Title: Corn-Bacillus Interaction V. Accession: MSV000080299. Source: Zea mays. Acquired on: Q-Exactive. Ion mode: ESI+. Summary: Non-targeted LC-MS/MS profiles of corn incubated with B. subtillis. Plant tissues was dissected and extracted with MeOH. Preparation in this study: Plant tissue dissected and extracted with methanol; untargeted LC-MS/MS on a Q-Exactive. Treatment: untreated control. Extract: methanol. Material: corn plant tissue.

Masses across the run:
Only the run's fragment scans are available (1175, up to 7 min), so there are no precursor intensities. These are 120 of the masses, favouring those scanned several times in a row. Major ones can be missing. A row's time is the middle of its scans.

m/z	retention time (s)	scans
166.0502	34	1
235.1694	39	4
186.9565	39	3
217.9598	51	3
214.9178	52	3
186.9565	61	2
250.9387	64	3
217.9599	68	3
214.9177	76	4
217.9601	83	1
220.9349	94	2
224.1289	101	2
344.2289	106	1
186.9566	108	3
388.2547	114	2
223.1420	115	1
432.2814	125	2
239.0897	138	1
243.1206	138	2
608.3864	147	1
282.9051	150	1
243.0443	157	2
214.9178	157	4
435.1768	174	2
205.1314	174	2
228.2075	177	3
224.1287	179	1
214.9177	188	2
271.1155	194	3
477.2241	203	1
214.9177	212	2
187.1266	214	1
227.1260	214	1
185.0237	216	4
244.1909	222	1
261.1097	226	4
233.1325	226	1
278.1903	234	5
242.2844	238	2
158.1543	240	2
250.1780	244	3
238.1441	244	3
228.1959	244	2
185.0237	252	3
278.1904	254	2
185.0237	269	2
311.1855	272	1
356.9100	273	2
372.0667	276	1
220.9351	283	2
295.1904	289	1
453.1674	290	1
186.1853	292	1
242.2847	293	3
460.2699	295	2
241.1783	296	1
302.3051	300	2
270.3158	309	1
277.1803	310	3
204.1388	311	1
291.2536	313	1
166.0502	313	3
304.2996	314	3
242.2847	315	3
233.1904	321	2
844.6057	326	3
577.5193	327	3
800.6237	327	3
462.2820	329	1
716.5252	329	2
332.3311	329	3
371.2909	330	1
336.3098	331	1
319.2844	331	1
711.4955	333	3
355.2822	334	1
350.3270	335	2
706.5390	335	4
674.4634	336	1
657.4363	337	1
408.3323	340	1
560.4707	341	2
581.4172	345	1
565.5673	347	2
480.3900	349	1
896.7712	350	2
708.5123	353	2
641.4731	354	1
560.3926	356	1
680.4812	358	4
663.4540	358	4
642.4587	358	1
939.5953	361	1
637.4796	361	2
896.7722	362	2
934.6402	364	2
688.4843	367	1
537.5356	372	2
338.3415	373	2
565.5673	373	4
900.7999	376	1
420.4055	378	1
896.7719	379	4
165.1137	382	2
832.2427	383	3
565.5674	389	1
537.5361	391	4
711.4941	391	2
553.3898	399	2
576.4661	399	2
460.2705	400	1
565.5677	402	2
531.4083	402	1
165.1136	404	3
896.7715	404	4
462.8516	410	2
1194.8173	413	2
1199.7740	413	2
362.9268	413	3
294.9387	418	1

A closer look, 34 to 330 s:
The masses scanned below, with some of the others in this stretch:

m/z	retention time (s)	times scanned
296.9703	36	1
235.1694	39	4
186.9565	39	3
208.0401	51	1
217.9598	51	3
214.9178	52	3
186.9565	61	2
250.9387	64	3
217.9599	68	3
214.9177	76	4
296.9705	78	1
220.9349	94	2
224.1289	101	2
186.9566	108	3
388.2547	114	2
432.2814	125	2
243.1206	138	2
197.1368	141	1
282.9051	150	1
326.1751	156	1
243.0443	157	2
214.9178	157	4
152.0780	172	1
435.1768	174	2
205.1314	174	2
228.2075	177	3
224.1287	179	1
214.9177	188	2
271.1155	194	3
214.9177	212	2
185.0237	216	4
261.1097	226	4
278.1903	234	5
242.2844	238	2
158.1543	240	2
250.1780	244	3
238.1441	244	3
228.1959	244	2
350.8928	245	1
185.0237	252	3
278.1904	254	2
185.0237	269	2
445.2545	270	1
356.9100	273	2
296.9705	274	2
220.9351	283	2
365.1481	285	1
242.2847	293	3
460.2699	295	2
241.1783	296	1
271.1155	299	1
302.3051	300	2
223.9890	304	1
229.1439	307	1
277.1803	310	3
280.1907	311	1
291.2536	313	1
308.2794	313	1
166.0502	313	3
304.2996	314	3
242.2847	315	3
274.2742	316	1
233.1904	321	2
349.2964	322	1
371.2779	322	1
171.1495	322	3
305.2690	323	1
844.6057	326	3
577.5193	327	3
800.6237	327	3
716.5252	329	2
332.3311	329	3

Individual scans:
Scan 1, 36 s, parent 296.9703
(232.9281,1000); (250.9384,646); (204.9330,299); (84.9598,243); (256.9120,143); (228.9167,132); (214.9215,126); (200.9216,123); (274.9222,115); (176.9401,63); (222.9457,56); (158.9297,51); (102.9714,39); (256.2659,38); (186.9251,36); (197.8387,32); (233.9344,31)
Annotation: Reads as inorganic or metal-containing ion. Estimated probability 0.80.

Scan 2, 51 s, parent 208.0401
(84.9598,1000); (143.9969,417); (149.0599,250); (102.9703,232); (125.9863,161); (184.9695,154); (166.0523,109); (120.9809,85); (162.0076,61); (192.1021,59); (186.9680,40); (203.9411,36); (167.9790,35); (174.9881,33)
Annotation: Reads as calcium adduct ion (CaC7H10N3O2+). This scan alone may not settle the call. Estimated probability 0.78.

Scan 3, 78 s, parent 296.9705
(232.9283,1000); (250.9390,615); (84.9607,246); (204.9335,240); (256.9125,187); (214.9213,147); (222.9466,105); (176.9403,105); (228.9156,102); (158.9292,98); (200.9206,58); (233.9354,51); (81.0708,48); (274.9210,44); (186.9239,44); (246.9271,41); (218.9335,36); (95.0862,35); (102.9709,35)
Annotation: Reads as inorganic or metal-containing ion. Estimated probability 0.80.

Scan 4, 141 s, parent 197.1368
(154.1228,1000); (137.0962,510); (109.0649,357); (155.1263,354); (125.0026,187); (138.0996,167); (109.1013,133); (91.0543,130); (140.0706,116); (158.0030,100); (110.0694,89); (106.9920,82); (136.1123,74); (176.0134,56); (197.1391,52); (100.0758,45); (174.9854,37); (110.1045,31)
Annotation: The ion is C11H18NO2+. What was isolated is the M+1 isotope of that ion. Estimated probability 0.98.

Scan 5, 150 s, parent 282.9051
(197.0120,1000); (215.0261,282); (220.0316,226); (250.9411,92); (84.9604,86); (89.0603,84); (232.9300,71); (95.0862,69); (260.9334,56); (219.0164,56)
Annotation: No confident formula. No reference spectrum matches.

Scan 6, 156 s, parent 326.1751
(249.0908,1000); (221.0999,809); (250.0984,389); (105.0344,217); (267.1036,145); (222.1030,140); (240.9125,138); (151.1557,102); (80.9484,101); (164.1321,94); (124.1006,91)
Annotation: Ranked ion formulas (unconfirmed): C12H28N3O5S+ 0.13. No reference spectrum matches.

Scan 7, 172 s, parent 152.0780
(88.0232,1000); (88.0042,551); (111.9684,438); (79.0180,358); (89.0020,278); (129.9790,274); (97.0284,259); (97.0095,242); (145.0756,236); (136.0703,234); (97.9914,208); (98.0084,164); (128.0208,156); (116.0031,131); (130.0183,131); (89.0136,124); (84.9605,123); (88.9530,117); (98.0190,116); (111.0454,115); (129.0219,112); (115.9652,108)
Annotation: No confident formula. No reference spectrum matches.

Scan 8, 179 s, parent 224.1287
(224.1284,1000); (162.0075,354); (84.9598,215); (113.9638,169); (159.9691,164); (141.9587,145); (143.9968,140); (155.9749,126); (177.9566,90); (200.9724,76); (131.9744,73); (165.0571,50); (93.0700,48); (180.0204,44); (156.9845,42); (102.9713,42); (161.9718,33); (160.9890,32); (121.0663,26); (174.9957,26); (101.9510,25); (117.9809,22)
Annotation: Tentative composition C12H18NO3+. This spectrum alone may not be enough to confirm it. Much of the strong signal is not assigned to this ion.

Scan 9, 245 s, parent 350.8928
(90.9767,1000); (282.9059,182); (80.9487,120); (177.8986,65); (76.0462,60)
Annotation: Reads as inorganic or metal-containing ion. Estimated probability 0.80.

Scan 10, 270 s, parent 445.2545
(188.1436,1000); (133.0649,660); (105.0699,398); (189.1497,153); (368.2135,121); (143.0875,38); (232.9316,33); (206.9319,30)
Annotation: Ranked ion formulas (unconfirmed): C21H37N2O8+ 0.36. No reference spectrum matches.

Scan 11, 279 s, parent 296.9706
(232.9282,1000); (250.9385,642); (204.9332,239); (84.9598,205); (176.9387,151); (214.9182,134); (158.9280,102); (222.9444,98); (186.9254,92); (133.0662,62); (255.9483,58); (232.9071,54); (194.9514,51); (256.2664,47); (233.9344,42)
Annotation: Reads as inorganic or metal-containing ion. Estimated probability 0.80.

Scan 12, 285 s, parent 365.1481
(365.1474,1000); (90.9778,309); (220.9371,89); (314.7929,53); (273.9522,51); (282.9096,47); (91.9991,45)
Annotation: The ion is C19H22N2NaO4+. This ion alone may not settle the call.

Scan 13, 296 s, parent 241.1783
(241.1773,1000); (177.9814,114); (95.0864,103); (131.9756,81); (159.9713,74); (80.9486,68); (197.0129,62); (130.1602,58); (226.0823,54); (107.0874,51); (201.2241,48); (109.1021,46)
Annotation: Tentative composition C12H26NaO3+.

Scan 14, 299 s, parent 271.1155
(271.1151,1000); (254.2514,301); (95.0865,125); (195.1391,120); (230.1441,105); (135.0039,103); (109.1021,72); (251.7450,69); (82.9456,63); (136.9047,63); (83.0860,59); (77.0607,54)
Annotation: No confident formula. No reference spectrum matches.

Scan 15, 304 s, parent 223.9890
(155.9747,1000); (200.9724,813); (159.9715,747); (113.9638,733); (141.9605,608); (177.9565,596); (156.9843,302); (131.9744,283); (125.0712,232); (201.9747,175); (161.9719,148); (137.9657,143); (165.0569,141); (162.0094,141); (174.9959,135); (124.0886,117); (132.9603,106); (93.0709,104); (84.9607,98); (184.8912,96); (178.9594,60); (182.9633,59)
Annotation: Reads as inorganic or metal-containing ion. Estimated probability 0.80.

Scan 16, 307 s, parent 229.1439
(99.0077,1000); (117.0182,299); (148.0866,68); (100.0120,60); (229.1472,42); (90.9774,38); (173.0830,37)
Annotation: Tentative composition C12H21O4+. Possibly formed in the source. Estimated probability 0.70.
Peak formulas, by exact mass:
99.0077 C4H3O3+
117.0182 C4H5O4+

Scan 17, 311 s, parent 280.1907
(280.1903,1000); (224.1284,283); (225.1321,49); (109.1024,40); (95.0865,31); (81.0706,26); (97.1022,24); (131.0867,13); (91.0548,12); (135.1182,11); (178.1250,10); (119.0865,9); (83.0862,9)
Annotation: Ion C16H26NO3+, likely [M+H]+ of C16H25NO3; structure open. Estimated probability 0.70.
Peak formulas, by exact mass:
81.0706 C6H9+
91.0548 C7H7+
95.0865 C7H11+
97.1022 C7H13+
224.1284 C12H18NO3+ (loss of C4H8)
280.1903 C16H26NO3+ precursor

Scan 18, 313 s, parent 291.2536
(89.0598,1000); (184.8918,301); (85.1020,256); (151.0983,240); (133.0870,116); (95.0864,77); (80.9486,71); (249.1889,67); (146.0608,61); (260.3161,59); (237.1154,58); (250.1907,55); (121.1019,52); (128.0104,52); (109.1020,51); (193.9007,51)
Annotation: [M+H]+ of C16H34O4; a weak lead is 2-[2-(2-decoxyethoxy)ethoxy]ethanol, CCCCCCCCCCOCCOCCOCCO or something close to it. Estimated probability 0.66.
Peak formulas, by exact mass:
85.1020 C6H13+
95.0864 C7H11+
109.1020 C8H13+
121.1019 C9H13+

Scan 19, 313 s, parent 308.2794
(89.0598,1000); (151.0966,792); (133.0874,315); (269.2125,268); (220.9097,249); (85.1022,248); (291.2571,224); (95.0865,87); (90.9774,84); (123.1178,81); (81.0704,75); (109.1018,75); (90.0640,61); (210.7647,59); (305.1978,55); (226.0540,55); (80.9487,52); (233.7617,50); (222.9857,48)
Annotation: Elutes with scan 18, and the two masses fit one molecule, C16H34O4, as [M+H]+ there and [M+NH4]+ here. That would make the ion C16H38NO4+.
Peak formulas, by exact mass:
81.0704 C6H9+
85.1022 C6H13+
95.0865 C7H11+
109.1018 C8H13+
123.1178 C9H15+
151.0966 C6H15O4+

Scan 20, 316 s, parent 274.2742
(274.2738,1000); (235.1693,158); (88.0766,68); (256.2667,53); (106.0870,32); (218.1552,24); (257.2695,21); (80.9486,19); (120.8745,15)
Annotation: The ion is C16H36NO2+.

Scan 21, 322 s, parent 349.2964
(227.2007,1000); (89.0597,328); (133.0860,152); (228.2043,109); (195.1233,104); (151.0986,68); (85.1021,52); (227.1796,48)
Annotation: Tentative composition C19H41O5+. Much of the strong signal is not assigned to this ion.

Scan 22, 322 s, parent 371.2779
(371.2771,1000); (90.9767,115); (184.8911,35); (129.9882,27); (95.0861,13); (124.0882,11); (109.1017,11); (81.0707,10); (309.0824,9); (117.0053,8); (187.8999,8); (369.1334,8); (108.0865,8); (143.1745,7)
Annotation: Tentative composition C19H40NaO5+. This ion alone may not settle the call.

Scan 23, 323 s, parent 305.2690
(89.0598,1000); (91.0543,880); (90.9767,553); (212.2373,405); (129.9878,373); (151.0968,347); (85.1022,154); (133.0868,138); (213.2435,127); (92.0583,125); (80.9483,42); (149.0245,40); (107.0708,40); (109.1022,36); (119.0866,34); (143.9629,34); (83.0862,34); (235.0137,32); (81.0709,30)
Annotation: [M+H]+ of C17H36O4; a weak lead is 2-[2-(2-undecoxyethoxy)ethoxy]ethanol, CCCCCCCCCCCOCCOCCOCCO or something close to it. Estimated probability 0.61.
Peak formulas, by exact mass:
85.1022 C6H13+
91.0543 C7H7+
151.0968 C6H15O4+

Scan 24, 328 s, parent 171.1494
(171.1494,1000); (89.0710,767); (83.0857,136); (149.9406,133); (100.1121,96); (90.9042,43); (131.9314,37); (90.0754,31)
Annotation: Ion C9H19N2O+, likely [M+H]+ of C9H18N2O; structure open. Estimated probability 0.89.
Peak formulas, by exact mass:
83.0857 C6H11+ (loss of C3H8N2O)
89.0710 C3H9N2O+ (loss of C6H10)
100.1121 C6H14N+ (loss of C3H5NO)
171.1494 C9H19N2O+ precursor
Possible structures for C9H18N2O [M+H]+ (probability):
1-Cyclohexyl-3-ethylurea, CCNC(=O)NC1CCCCC1, p=0.12
something else, p=0.88

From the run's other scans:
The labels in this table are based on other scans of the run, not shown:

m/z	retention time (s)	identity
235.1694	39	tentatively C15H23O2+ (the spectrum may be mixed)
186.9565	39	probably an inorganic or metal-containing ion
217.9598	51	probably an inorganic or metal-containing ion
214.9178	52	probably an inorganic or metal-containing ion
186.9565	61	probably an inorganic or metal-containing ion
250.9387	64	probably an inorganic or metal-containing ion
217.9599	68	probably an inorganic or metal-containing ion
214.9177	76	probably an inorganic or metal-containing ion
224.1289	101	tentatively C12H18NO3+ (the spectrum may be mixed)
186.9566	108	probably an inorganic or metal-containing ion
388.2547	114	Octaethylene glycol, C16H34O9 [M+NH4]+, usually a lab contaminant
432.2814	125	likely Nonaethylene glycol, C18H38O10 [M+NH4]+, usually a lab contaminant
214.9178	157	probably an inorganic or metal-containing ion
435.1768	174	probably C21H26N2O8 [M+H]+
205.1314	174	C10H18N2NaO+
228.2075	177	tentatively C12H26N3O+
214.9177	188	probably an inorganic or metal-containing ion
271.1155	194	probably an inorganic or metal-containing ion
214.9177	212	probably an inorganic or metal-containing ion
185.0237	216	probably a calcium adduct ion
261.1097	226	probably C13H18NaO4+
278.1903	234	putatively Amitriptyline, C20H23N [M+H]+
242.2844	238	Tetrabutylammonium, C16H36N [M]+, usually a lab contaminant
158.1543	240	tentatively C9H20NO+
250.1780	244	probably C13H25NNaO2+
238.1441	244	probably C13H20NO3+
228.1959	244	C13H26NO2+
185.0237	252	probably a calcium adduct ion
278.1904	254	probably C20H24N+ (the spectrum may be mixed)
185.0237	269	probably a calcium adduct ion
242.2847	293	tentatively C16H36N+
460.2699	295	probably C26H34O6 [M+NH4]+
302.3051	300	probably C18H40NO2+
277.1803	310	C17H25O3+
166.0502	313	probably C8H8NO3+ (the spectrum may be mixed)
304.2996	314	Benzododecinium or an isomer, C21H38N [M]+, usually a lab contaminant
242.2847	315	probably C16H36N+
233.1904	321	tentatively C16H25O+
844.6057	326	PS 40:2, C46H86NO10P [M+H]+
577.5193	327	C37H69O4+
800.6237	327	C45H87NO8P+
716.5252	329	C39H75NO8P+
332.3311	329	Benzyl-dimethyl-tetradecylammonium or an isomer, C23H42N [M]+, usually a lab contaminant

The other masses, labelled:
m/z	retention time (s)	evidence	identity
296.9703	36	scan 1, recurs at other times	probably an inorganic or metal-containing ion (perhaps background, or a peak's tail)
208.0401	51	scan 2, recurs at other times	probably a calcium adduct ion (perhaps background, or a peak's tail)
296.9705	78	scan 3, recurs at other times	probably an inorganic or metal-containing ion (perhaps background, or a peak's tail)
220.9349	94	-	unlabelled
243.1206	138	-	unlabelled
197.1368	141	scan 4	perhaps an isotope peak of C11H18NO2+
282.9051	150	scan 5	unlabelled
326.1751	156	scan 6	unlabelled
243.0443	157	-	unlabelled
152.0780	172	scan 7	unlabelled
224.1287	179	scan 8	tentatively C12H18NO3+ (the spectrum may be mixed)
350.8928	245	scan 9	probably an inorganic or metal-containing ion
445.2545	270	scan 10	unlabelled
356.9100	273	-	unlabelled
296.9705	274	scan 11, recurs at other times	probably an inorganic or metal-containing ion (perhaps background, or a peak's tail)
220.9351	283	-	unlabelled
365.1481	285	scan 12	probably C19H22N2NaO4+
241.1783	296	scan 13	tentatively C12H26NaO3+
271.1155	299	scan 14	unlabelled
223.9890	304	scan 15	probably an inorganic or metal-containing ion
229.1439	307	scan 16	tentatively C12H21O4+
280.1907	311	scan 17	probably C16H25NO3 [M+H]+
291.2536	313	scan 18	tentatively 2-[2-(2-decoxyethoxy)ethoxy]ethanol or an isomer, C16H34O4 [M+H]+, usually a lab contaminant
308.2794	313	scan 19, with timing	probably [M+NH4]+ of the molecule that gives 291.2536 (tentatively 2-[2-(2-decoxyethoxy)ethoxy]ethanol or an isomer), usually a lab contaminant
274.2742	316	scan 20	probably C16H36NO2+
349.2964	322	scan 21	tentatively C19H41O5+ (the spectrum may be mixed)
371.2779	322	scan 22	tentatively C19H40NaO5+
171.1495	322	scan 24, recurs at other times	probably C9H18N2O [M+H]+ (perhaps background, or a peak's tail)
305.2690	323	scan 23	tentatively 2-[2-(2-undecoxyethoxy)ethoxy]ethanol or an isomer, C17H36O4 [M+H]+, usually a lab contaminant

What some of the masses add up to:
- At 313 s, 2 masses probably come from one molecule, tentatively 2-[2-(2-decoxyethoxy)ethoxy]ethanol or an isomer (C16H34O4), usually a lab contaminant: 291.2536 [M+H]+ and 308.2794 [M+NH4]+.